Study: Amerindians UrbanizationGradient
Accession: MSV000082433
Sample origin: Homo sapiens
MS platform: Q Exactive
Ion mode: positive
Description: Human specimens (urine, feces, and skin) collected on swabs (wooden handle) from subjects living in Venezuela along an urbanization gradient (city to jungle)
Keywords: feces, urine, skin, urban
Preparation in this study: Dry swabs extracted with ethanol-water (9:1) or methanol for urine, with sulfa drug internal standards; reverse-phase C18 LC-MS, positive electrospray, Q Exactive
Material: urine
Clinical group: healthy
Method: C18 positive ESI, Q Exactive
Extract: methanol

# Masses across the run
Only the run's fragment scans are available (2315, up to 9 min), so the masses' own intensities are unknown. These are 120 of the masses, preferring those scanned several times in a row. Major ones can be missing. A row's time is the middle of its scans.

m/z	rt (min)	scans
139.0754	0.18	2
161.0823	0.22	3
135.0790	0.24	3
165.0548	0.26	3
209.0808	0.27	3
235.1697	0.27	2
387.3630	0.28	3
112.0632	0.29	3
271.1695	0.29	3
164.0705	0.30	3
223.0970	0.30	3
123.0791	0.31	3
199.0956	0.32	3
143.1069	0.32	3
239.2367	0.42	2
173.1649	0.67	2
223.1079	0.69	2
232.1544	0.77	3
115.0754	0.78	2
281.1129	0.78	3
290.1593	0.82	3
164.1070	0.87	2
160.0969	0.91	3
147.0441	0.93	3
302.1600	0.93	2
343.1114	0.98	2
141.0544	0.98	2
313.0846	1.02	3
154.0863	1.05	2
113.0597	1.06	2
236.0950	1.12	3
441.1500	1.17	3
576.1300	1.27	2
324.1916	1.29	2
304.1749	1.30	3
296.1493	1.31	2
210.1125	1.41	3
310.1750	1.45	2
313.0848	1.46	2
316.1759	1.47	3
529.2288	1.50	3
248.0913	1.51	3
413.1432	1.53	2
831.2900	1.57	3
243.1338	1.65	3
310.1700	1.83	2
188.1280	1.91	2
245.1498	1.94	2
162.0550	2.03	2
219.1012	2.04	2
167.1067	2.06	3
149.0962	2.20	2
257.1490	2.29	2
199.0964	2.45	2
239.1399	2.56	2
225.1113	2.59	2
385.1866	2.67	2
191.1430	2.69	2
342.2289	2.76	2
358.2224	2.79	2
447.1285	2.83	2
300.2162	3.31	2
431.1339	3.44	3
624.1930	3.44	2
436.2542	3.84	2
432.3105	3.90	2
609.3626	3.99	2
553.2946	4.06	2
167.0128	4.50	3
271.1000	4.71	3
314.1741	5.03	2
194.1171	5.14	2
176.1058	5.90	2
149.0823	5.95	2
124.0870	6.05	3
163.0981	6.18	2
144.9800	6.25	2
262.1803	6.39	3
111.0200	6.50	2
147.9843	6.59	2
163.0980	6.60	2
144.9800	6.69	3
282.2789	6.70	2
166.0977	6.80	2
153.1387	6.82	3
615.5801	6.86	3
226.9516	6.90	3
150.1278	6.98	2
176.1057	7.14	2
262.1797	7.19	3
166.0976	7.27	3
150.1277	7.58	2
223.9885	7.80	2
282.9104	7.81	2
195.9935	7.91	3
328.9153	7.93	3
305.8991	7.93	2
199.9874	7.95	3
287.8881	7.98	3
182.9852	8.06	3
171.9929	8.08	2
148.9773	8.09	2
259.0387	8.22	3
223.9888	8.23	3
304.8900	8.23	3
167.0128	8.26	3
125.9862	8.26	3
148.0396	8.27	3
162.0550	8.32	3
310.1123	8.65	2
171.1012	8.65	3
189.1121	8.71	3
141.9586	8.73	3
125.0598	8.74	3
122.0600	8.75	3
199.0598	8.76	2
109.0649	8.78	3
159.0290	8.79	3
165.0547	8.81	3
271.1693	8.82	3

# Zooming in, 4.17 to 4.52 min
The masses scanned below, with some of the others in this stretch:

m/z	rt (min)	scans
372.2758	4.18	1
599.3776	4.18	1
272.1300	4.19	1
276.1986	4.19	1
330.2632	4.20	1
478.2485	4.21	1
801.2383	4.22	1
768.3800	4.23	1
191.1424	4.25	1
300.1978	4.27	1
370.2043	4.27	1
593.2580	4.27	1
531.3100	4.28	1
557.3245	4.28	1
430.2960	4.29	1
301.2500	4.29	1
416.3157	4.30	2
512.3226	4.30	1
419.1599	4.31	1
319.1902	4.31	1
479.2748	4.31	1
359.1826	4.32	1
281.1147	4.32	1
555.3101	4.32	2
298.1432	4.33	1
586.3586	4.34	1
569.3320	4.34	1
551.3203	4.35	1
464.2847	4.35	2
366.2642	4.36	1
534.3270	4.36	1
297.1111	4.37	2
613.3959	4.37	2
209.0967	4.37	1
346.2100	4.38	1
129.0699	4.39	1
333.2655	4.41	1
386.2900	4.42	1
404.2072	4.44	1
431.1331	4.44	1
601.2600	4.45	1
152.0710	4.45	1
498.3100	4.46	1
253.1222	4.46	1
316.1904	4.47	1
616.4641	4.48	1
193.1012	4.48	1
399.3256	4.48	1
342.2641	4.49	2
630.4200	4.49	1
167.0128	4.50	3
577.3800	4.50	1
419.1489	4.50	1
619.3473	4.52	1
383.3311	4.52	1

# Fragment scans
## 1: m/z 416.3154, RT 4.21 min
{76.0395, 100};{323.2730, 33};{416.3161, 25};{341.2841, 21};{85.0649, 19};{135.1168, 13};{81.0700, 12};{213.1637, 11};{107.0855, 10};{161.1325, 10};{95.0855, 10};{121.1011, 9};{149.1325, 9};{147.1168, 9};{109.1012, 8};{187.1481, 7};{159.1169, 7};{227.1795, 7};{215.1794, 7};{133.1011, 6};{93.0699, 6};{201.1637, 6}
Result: Composition C26H42NO3+; not identified further. (p = 1.00). Class: Steroids and steroid derivatives.
Peaks: 416.3161 precursor | 341.2841 C24H37O+ | 323.2730 C24H35+ | 227.1795 C17H23+ | 215.1794 C16H23+ | 213.1637 C16H21+ | 201.1637 C15H21+ | 187.1481 C14H19+ | 161.1325 C12H17+ | 159.1169 C12H15+ | 149.1325 C11H17+ | 147.1168 C11H15+ | 135.1168 C10H15+ | 133.1011 C10H13+ | 121.1011 C9H13+ | 109.1012 C8H13+ | 107.0855 C8H11+ | 95.0855 C7H11+ | 93.0699 C7H9+ | 85.0649 C5H9O+ | 81.0700 C6H9+ | 76.0395 C2H6NO2+

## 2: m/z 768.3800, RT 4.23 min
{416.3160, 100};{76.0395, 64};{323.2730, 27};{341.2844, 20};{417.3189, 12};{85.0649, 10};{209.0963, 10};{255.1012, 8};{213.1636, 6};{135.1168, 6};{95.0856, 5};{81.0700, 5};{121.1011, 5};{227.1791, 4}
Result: Low-mass fragments fit 135.1168 C10H15+, 95.0856 C7H11+, 85.0649 C5H9O+, 76.0395 C2H6NO2+. No confident formula. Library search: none.

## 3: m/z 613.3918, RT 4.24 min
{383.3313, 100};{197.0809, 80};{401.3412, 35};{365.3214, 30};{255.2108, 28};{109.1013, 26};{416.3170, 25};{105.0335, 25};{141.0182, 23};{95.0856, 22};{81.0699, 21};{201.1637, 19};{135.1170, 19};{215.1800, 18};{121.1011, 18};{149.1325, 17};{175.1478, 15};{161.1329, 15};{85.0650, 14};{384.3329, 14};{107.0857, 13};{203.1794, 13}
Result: Best ion formula, uncertain: C33H57O10+. This scan alone may not settle the call. (p = 0.71).
Peaks: 401.3412 C27H45O2+ | 383.3313 C27H43O+ | 255.2108 C19H27+ | 215.1800 C16H23+ | 203.1794 C15H23+ | 201.1637 C15H21+ | 197.0809 C10H13O4+ | 175.1478 C13H19+ | 161.1329 C12H17+ | 149.1325 C11H17+ | 141.0182 C6H5O4+ | 135.1170 C10H15+ | 121.1011 C9H13+ | 109.1013 C8H13+ | 107.0857 C8H11+ | 105.0335 C7H5O+ | 95.0856 C7H11+ | 85.0650 C5H9O+ | 81.0699 C6H9+

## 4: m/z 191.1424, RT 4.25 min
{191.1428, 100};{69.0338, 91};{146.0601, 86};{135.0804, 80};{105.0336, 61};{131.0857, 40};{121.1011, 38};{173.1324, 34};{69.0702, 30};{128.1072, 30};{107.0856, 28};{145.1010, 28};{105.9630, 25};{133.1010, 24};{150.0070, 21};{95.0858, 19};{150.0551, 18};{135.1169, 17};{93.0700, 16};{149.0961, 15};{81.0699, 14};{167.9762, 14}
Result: Ion C13H19O+, likely [M+H]+ of C13H18O; structure open. (p = 0.73).
Possible structures for C13H18O [M+H]+ (probability): Damascenone, CC=CC(=O)C1=C(C)C=CCC1(C)C: 0.23 | none of these: 0.77
Peaks: 191.1428 precursor | 173.1324 C13H17+ | 149.0961 C10H13O+ | 145.1010 C11H13+ | 135.1169 C10H15+ | 135.0804 C9H11O+ | 133.1010 C10H13+ | 131.0857 C10H11+ | 121.1011 C9H13+ | 107.0856 C8H11+ | 105.0336 C7H5O+ | 95.0858 C7H11+ | 93.0700 C7H9+ | 81.0699 C6H9+ | 69.0702 C5H9+ | 69.0338 C4H5O+

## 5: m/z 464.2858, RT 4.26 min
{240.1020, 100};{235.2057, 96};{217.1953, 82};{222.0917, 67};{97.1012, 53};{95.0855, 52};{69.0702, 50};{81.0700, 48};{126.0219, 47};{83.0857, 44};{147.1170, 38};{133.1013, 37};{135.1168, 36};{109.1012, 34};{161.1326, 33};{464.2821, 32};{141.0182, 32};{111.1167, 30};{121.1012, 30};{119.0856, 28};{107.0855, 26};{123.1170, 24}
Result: Composition C22H42NO9+; not identified further. (p = 0.93).
Peaks: 464.2821 precursor | 240.1020 C15H14NO2+ | 235.2057 C16H27O+ | 222.0917 C15H12NO+ | 217.1953 C16H25+ | 161.1326 C12H17+ | 147.1170 C11H15+ | 141.0182 C6H5O4+ | 135.1168 C10H15+ | 133.1013 C10H13+ | 123.1170 C9H15+ | 121.1012 C9H13+ | 119.0856 C9H11+ | 111.1167 C8H15+ | 109.1012 C8H13+ | 107.0855 C8H11+ | 97.1012 C7H13+ | 95.0855 C7H11+ | 83.0857 C6H11+ | 81.0700 C6H9+ | 69.0702 C5H9+

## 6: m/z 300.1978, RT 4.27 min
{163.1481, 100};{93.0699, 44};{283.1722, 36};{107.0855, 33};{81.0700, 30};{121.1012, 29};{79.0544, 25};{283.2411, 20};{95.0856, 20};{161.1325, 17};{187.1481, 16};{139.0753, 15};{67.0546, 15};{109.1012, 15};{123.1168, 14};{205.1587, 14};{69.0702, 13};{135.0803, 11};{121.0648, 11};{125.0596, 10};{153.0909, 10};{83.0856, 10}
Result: Composition C16H30NO2S+; not identified further. (p = 0.93).
Peaks: 283.1722 C16H27O2S+ | 205.1587 C14H21O+ | 187.1481 C14H19+ | 163.1481 C12H19+ | 161.1325 C12H17+ | 153.0909 C9H13O2+ | 139.0753 C8H11O2+ | 135.0803 C9H11O+ | 125.0596 C7H9O2+ | 123.1168 C9H15+ | 121.1012 C9H13+ | 121.0648 C8H9O+ | 109.1012 C8H13+ | 107.0855 C8H11+ | 95.0856 C7H11+ | 93.0699 C7H9+ | 83.0856 C6H11+ | 81.0700 C6H9+ | 79.0544 C6H7+ | 69.0702 C5H9+ | 67.0546 C5H7+

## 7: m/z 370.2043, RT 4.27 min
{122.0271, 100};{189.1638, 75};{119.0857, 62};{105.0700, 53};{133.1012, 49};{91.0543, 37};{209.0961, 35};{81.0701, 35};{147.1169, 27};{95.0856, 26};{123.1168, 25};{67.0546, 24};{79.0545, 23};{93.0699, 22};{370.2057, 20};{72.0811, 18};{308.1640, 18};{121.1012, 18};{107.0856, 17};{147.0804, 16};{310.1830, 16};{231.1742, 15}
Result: Ion C19H32NO4S+, likely [M+H]+ of C19H31NO4S; structure open. (p = 0.91).
Possible structures for C19H31NO4S [M+H]+ (probability): CCCCCCCC=CC=CC=CC(CC(=O)O)SCC(N)C(=O)O (in silico): 0.14 | none of these: 0.86
Peaks: 370.2057 precursor | 310.1830 C17H28NO2S+ | 231.1742 C16H23O+ | 189.1638 C14H21+ | 147.1169 C11H15+ | 147.0804 C10H11O+ | 133.1012 C10H13+ | 123.1168 C9H15+ | 122.0271 C3H8NO2S+ | 121.1012 C9H13+ | 119.0857 C9H11+ | 107.0856 C8H11+ | 105.0700 C8H9+ | 95.0856 C7H11+ | 93.0699 C7H9+ | 91.0543 C7H7+ | 81.0701 C6H9+ | 79.0545 C6H7+ | 72.0811 C4H10N+ | 67.0546 C5H7+

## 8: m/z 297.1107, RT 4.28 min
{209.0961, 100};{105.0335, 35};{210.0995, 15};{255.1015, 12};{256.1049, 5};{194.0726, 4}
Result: Ion C18H17O4+, likely [M+H]+ of C18H16O4; structure open. (p = 0.99).
Possible structures for C18H16O4 [M+H]+ (probability): CC(=O)OC(=O)C(C)c1cccc(C(=O)c2ccccc2)c1 (in silico): 0.17 | 4-(3-benzoylphenyl)-3-oxopentanoic acid, CC(C(=O)CC(=O)O)c1cccc(C(=O)c2ccccc2)c1: 0.03 | none of these: 0.80
Peaks: 255.1015 C16H15O3+ | 209.0961 C15H13O+ | 105.0335 C7H5O+

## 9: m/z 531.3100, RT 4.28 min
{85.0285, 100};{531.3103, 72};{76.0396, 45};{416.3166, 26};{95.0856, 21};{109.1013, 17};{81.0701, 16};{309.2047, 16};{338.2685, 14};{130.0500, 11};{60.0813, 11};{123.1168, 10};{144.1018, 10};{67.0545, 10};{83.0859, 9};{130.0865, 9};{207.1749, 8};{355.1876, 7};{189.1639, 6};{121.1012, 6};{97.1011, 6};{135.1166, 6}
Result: Low-mass fragments fit 135.1166 C10H15+, 130.0865 C6H12NO2+, 130.0500 C5H8NO3+, 123.1168 C9H15+, 121.1012 C9H13+, 109.1013 C8H13+, 97.1011 C7H13+, 95.0856 C7H11+, 85.0285 C4H5O2+, 83.0859 C6H11+, 81.0701 C6H9+, 76.0396 C2H6NO2+, 67.0545 C5H7+, 60.0813 C3H10N+. No confident formula. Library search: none.

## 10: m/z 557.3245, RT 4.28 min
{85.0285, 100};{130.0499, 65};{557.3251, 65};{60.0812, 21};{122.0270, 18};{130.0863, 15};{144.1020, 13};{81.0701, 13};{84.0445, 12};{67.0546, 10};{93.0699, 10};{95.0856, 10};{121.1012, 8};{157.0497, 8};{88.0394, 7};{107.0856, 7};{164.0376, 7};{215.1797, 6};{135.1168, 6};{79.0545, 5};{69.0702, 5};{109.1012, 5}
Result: Low-mass fragments fit 144.1020 C7H14NO2+, 135.1168 C10H15+, 130.0863 C6H12NO2+, 130.0499 C5H8NO3+, 121.1012 C9H13+, 107.0856 C8H11+, 95.0856 C7H11+, 93.0699 C7H9+, 88.0394 C3H6NO2+, 85.0285 C4H5O2+, 84.0445 C4H6NO+, 81.0701 C6H9+, 79.0545 C6H7+, 67.0546 C5H7+, 60.0812 C3H10N+. No confident formula. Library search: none.

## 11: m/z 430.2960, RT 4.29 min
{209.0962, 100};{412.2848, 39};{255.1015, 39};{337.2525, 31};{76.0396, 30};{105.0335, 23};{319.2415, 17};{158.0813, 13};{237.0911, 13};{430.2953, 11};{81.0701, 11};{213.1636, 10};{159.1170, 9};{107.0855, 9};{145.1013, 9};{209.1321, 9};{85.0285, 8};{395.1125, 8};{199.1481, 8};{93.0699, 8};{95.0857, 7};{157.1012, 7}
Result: Best ion formula, uncertain: C26H40NO4+. (p = 0.68).
Peaks: 430.2953 precursor | 412.2848 C26H38NO3+ | 337.2525 C24H33O+ | 319.2415 C24H31+ | 213.1636 C16H21+ | 209.1321 C16H17+ | 209.0962 C15H13O+ | 199.1481 C15H19+ | 159.1170 C12H15+ | 158.0813 C7H12NO3+ | 157.1012 C12H13+ | 145.1013 C11H13+ | 107.0855 C8H11+ | 105.0335 C7H5O+ | 95.0857 C7H11+ | 93.0699 C7H9+ | 85.0285 C4H5O2+ | 81.0701 C6H9+ | 76.0396 C2H6NO2+

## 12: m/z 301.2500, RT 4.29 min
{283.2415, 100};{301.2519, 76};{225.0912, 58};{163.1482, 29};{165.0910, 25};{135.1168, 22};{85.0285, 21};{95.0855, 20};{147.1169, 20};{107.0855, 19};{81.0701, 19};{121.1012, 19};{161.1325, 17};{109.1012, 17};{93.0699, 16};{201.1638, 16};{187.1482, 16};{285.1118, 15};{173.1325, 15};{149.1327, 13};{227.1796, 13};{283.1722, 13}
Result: Best ion formula, uncertain: C21H33O+. (p = 0.76).
Peaks: 301.2519 precursor | 283.2415 C21H31+ | 227.1796 C17H23+ | 201.1638 C15H21+ | 187.1482 C14H19+ | 173.1325 C13H17+ | 163.1482 C12H19+ | 161.1325 C12H17+ | 149.1327 C11H17+ | 147.1169 C11H15+ | 135.1168 C10H15+ | 121.1012 C9H13+ | 109.1012 C8H13+ | 107.0855 C8H11+ | 95.0855 C7H11+ | 93.0699 C7H9+ | 81.0701 C6H9+

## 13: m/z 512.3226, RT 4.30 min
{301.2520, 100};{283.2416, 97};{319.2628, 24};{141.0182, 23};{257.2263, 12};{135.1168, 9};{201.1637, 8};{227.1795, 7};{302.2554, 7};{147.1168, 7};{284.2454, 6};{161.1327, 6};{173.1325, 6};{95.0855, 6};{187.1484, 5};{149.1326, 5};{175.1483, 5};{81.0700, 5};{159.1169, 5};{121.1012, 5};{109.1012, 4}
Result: Ion C27H46NO8+, likely [M+NH4]+ of C27H42O8; structure open. (p = 0.97). Class: Steroids and steroid derivatives.
Possible structures for C27H42O8 [M+NH4]+ (probability): CC(=O)C1CCC2C3CCC4CC(OC5OC(C(=O)O)C(O)C(O)C5O)CCC4(C)C3CCC12C (in silico): 0.19 | none of these: 0.81
Peaks: 319.2628 C21H35O2+ | 301.2520 C21H33O+ | 283.2416 C21H31+ | 257.2263 C19H29+ | 227.1795 C17H23+ | 201.1637 C15H21+ | 187.1484 C14H19+ | 175.1483 C13H19+ | 173.1325 C13H17+ | 161.1327 C12H17+ | 159.1169 C12H15+ | 149.1326 C11H17+ | 147.1168 C11H15+ | 141.0182 C6H5O4+ | 135.1168 C10H15+ | 121.1012 C9H13+ | 109.1012 C8H13+ | 95.0855 C7H11+ | 81.0700 C6H9+

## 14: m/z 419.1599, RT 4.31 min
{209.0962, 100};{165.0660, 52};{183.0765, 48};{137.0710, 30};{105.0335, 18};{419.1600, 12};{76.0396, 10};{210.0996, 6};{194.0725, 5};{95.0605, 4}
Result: Ion C24H23N2O5+, likely [M+H]+ of C24H22N2O5; structure open. (p = 0.80).
Peaks: 419.1600 precursor | 209.0962 C15H13O+ | 183.0765 C8H11N2O3+ | 165.0660 C8H9N2O2+ | 137.0710 C7H9N2O+ | 105.0335 C7H5O+ | 95.0605 C5H7N2+ | 76.0396 C2H6NO2+

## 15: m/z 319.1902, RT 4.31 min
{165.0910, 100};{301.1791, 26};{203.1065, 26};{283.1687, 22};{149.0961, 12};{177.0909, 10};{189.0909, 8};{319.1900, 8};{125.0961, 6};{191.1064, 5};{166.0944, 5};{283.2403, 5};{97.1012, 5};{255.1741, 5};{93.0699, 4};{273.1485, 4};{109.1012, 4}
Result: Composition C19H27O4+; not identified further. (p = 1.00).
Peaks: 319.1900 precursor | 301.1791 C19H25O3+ | 283.1687 C19H23O2+ | 273.1485 C17H21O3+ | 255.1741 C18H23O+ | 203.1065 C13H15O2+ | 191.1064 C12H15O2+ | 189.0909 C12H13O2+ | 177.0909 C11H13O2+ | 165.0910 C10H13O2+ | 149.0961 C10H13O+ | 125.0961 C8H13O+ | 109.1012 C8H13+ | 97.1012 C7H13+ | 93.0699 C7H9+

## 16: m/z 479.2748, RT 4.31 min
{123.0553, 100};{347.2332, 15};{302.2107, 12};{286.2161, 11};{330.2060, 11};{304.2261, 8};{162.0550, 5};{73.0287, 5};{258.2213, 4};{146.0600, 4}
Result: Best ion formula, uncertain: C25H39N2O7+. (p = 0.59).
Peaks: 347.2332 C20H31N2O3+ | 330.2060 C20H28NO3+ | 304.2261 C19H30NO2+ | 302.2107 C19H28NO2+ | 286.2161 C19H28NO+ | 258.2213 C18H28N+ | 162.0550 C9H8NO2+ | 146.0600 C9H8NO+ | 123.0553 C6H7N2O+ | 73.0287 C3H5O2+

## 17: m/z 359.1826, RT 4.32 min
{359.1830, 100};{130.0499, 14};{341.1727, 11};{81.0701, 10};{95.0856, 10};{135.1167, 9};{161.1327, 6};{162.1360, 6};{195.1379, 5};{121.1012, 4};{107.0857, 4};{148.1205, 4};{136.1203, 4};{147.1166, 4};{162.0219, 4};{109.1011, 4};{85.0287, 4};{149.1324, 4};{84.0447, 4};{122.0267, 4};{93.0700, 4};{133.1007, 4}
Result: Ion C19H28NaO5+, likely [M+Na]+ of C19H28O5; structure open. (p = 0.72).
Peaks: 359.1830 precursor | 341.1727 C19H26NaO4+ | 195.1379 C12H19O2+ | 161.1327 C12H17+ | 149.1324 C11H17+ | 147.1166 C11H15+ | 135.1167 C10H15+ | 133.1007 C10H13+ | 121.1012 C9H13+ | 109.1011 C8H13+ | 107.0857 C8H11+ | 95.0856 C7H11+ | 93.0700 C7H9+ | 85.0287 C4H5O2+ | 81.0701 C6H9+

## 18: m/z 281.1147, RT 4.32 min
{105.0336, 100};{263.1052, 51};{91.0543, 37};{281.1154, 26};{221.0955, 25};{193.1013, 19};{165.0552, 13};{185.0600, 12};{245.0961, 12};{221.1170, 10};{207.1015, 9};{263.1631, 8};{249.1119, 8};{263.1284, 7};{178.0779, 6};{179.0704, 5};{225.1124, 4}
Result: Mass differences fit H2O to 263.1052. Low-mass fragments fit 91.0543 C7H7+. Ranked ion formulas (unconfirmed): C16H18NaO3+, score 0.28. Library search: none.

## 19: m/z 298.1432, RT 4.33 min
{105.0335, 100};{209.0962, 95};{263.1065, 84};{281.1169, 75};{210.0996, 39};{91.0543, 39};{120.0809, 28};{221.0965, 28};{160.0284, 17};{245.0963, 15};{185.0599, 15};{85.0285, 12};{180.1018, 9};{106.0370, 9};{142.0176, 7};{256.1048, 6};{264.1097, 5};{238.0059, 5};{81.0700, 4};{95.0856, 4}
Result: Best ion formula, uncertain: C18H20NO3+. (p = 0.85).
Peaks: 281.1169 C18H17O3+ | 263.1065 C18H15O2+ | 245.0963 C18H13O+ | 221.0965 C16H13O+ | 209.0962 C15H13O+ | 185.0599 C12H9O2+ | 180.1018 C10H14NO2+ | 120.0809 C8H10N+ | 105.0335 C7H5O+ | 95.0856 C7H11+ | 91.0543 C7H7+ | 85.0285 C4H5O2+ | 81.0700 C6H9+

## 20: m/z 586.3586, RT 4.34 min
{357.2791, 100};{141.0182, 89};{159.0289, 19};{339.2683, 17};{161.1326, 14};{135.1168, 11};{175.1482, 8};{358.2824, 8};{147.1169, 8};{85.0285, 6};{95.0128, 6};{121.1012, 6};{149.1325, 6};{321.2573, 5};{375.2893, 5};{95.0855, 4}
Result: Ion C30H52NO10+, likely [M+NH4]+ of C30H48O10; structure open. (p = 0.99). Class: Steroids and steroid derivatives.
Possible structures for C30H48O10 [M+NH4]+ (probability): hyodeoxycholate 6-O-(beta-glucuronate), CC(CCC(=O)O)C1CCC2C3CC(OC4OC(C(=O)O)C(O)C(O)C4O)C4CC(O)CCC4(C)C3CCC12C: 0.10 | CC(CCC(=O)O)C1CCC2C3C(O)CC4CC(OC5OC(C(=O)O)C(O)C(O)C5O)CCC4(C)C3CCC12C: 0.10 | chenodeoxycholoyl-24-O-(beta-glucuronate), CC(CCC(=O)OC1OC(C(=O)O)C(O)C(O)C1O)C1CCC2C3C(O)CC4CC(O)CCC4(C)C3CCC12C: 0.05 | deoxycholic acid 3-glucuronide, CC(CCC(=O)O)C1CCC2C3CCC4CC(OC5OC(C(=O)O)C(O)C(O)C5O)CCC4(C)C3CC(O)C12C: 0.04 | none of these: 0.71
Peaks: 375.2893 C24H39O3+ | 357.2791 C24H37O2+ | 321.2573 C24H33+ | 175.1482 C13H19+ | 161.1326 C12H17+ | 159.0289 C6H7O5+ | 149.1325 C11H17+ | 147.1169 C11H15+ | 141.0182 C6H5O4+ | 135.1168 C10H15+ | 121.1012 C9H13+ | 95.0855 C7H11+ | 95.0128 C5H3O2+ | 85.0285 C4H5O2+

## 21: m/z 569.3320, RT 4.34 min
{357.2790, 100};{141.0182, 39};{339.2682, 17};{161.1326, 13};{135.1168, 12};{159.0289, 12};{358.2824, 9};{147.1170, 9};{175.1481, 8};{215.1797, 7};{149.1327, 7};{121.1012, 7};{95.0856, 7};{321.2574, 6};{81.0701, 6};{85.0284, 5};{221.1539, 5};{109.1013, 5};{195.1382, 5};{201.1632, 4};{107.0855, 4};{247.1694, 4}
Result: Appears at about the same time as scan 20, and the two masses fit one molecule, C30H48O10, as [M+NH4]+ there and [M+H]+ here. Formula C30H48O10, ion [M+H]+. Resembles 23-carboxy-7-hydroxy-24-norcholan-3-yl b-D-glucopyranosiduronic acid (CC(CCC(=O)O)C1CCC2C3C(O)CC4CC(OC5OC(C(=O)O)C(O)C(O)C5O)CCC4(C)C3CCC12C) but not peak for peak; possibly an isomer. Ambiguous: CC(CCC(=O)O)C1CCC2C3CCC4CC(OC5OC(C(=O)O)C(O)C(O)C5O)CCC4(C)C3CC(O)C12C fits too. Compound class: Lipids and lipid-like molecules > Steroids and steroid derivatives.
Peaks: 357.2790 C24H37O2+ | 339.2682 C24H35O+ | 247.1694 C16H23O2+ | 221.1539 C14H21O2+ | 215.1797 C16H23+ | 201.1632 C15H21+ | 195.1382 C12H19O2+ | 175.1481 C13H19+ | 161.1326 C12H17+ | 159.0289 C6H7O5+ | 149.1327 C11H17+ | 147.1170 C11H15+ | 141.0182 C6H5O4+ | 135.1168 C10H15+ | 121.1012 C9H13+ | 109.1013 C8H13+ | 107.0855 C8H11+

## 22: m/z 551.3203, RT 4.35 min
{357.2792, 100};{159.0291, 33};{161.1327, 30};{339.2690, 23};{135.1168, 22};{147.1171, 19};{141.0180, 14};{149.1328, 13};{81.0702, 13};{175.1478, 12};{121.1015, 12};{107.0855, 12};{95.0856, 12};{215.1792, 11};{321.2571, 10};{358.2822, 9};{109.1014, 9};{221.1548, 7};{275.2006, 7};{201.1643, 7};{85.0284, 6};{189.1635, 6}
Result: Comes out with scan 21, and together they fit one molecule, C30H48O10, as [M+H]+ there and [M+H-H2O]+ here. So this ion is probably C30H47O9+.
Peaks: 357.2792 C24H37O2+ | 339.2690 C24H35O+ | 321.2571 C24H33+ | 275.2006 C18H27O2+ | 221.1548 C14H21O2+ | 215.1792 C16H23+ | 201.1643 C15H21+ | 189.1635 C14H21+ | 175.1478 C13H19+ | 161.1327 C12H17+ | 159.0291 C6H7O5+ | 149.1328 C11H17+ | 147.1171 C11H15+ | 141.0180 C6H5O4+ | 135.1168 C10H15+ | 121.1015 C9H13+ | 109.1014 C8H13+ | 107.0855 C8H11+ | 95.0856 C7H11+ | 85.0284 C4H5O2+ | 81.0702 C6H9+

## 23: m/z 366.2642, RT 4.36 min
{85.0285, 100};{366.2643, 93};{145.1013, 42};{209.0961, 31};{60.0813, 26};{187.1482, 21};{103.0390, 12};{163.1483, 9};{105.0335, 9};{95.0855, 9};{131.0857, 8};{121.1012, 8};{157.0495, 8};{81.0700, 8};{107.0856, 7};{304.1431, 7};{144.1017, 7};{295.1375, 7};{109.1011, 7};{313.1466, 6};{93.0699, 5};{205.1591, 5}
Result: Fragments are those of a acylcarnitine. Mass fits CAR 14:3, C21H35NO4, as [M+H]+. The chain is known only by its carbons and double bonds.
Peaks: 366.2643 precursor | 205.1591 C14H21O+ | 187.1482 C14H19+ | 163.1483 C12H19+ | 157.0495 C7H9O4+ | 145.1013 C11H13+ | 144.1017 C7H14NO2+ | 131.0857 C10H11+ | 121.1012 C9H13+ | 109.1011 C8H13+ | 107.0856 C8H11+ | 105.0335 C7H5O+ | 103.0390 C4H7O3+ | 95.0855 C7H11+ | 93.0699 C7H9+ | 85.0285 C4H5O2+ | 81.0700 C6H9+ | 60.0813 C3H10N+

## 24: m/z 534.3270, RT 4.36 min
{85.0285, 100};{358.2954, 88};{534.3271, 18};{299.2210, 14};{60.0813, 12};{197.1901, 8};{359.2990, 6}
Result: Best ion formula, uncertain: C26H48NO10+. This ion alone may not settle the call. (p = 0.59).
Peaks: 534.3271 precursor | 358.2954 C20H40NO4+ | 299.2210 C17H31O4+ | 197.1901 C13H25O+ | 85.0285 C4H5O2+ | 60.0813 C3H10N+

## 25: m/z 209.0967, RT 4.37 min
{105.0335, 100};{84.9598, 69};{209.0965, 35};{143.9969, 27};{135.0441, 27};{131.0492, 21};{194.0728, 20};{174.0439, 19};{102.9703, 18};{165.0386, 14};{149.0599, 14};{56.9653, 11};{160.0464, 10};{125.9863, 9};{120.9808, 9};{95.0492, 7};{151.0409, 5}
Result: Composition C15H13O+; not identified further. This scan alone may not settle the call. Some main peaks are unassigned, so the spectrum may be mixed.

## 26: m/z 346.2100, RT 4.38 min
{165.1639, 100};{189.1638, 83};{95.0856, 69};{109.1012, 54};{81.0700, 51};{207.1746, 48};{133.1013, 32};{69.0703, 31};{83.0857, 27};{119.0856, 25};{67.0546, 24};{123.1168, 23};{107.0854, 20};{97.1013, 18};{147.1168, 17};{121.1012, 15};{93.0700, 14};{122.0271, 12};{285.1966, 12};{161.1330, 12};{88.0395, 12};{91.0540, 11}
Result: Low-mass fragments fit 165.1639 C12H21+, 161.1330 C12H17+, 147.1168 C11H15+, 133.1013 C10H13+, 123.1168 C9H15+, 121.1012 C9H13+, 119.0856 C9H11+, 109.1012 C8H13+, 107.0854 C8H11+, 97.1013 C7H13+, 95.0856 C7H11+, 93.0700 C7H9+, 91.0540 C7H7+, 88.0395 C3H6NO2+, 83.0857 C6H11+, 81.0700 C6H9+, 69.0703 C5H9+, 67.0546 C5H7+. No confident formula. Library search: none.

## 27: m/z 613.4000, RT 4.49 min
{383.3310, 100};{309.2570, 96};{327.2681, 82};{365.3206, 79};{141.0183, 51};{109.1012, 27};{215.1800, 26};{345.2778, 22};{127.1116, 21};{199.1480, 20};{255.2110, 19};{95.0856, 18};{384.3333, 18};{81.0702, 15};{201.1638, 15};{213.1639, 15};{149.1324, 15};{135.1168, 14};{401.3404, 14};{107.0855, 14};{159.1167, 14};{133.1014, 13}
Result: Low-mass fragments fit 159.1167 C12H15+, 149.1324 C11H17+, 135.1168 C10H15+, 133.1014 C10H13+, 109.1012 C8H13+, 107.0855 C8H11+, 95.0856 C7H11+, 81.0702 C6H9+. Ranked ion formulas (unconfirmed): C39H53N2O4+, score 0.29. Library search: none.

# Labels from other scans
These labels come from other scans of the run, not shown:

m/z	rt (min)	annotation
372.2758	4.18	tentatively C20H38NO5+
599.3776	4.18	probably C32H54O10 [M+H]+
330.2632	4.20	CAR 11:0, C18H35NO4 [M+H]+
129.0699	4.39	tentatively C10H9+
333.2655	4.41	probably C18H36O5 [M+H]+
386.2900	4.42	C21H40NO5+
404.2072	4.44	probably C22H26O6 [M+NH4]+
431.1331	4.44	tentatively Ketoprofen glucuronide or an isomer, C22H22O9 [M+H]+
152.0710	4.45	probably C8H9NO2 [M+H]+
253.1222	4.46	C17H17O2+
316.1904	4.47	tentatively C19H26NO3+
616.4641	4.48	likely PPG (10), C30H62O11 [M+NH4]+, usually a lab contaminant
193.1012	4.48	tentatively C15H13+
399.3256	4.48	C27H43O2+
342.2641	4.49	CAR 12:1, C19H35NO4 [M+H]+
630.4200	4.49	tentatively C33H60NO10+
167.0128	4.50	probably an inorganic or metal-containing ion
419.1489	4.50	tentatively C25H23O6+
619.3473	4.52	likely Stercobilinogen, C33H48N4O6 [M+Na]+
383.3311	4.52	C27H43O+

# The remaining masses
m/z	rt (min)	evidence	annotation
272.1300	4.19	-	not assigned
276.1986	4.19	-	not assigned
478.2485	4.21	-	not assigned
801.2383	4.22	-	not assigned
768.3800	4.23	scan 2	not assigned
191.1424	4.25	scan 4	probably C13H18O [M+H]+
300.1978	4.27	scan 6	C16H30NO2S+
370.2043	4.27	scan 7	probably C19H31NO4S [M+H]+
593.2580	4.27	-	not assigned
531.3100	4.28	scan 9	not assigned
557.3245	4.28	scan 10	not assigned
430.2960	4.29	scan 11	tentatively C26H40NO4+
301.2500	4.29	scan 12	tentatively C21H33O+
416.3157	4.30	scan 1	C26H42NO3+
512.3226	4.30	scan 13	probably C27H42O8 [M+NH4]+
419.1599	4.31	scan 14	probably C24H22N2O5 [M+H]+
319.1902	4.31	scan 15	C19H27O4+
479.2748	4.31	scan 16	tentatively C25H39N2O7+
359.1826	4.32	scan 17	probably C19H28O5 [M+Na]+
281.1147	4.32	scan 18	not assigned
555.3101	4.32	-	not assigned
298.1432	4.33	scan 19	tentatively C18H20NO3+
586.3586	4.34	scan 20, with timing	probably [M+NH4]+ of the molecule that gives 569.3320 (C30H48O10)
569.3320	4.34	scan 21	tentatively 23-carboxy-7-hydroxy-24-norcholan-3-yl b-D-glucopyranosiduronic acid or an isomer, C30H48O10 [M+H]+
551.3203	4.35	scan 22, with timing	probably [M+H-H2O]+ of the molecule that gives 569.3320 (C30H48O10)
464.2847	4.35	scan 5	C22H42NO9+
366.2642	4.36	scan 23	CAR 14:3, C21H35NO4 [M+H]+
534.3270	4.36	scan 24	tentatively C26H48NO10+
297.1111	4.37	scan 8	probably C18H16O4 [M+H]+
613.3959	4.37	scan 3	tentatively C33H57O10+
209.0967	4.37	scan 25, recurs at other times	probably C15H13O+ (the spectrum may be mixed) (perhaps background, or a peak's tail)
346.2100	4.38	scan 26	not assigned
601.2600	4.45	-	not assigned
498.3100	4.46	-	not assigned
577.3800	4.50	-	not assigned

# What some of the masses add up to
- At 4.34 min, 3 masses probably come from one molecule, tentatively 23-carboxy-7-hydroxy-24-norcholan-3-yl b-D-glucopyranosiduronic acid or an isomer (C30H48O10): 569.3320 [M+H]+, 586.3586 [M+NH4]+ and 551.3203 [M+H-H2O]+.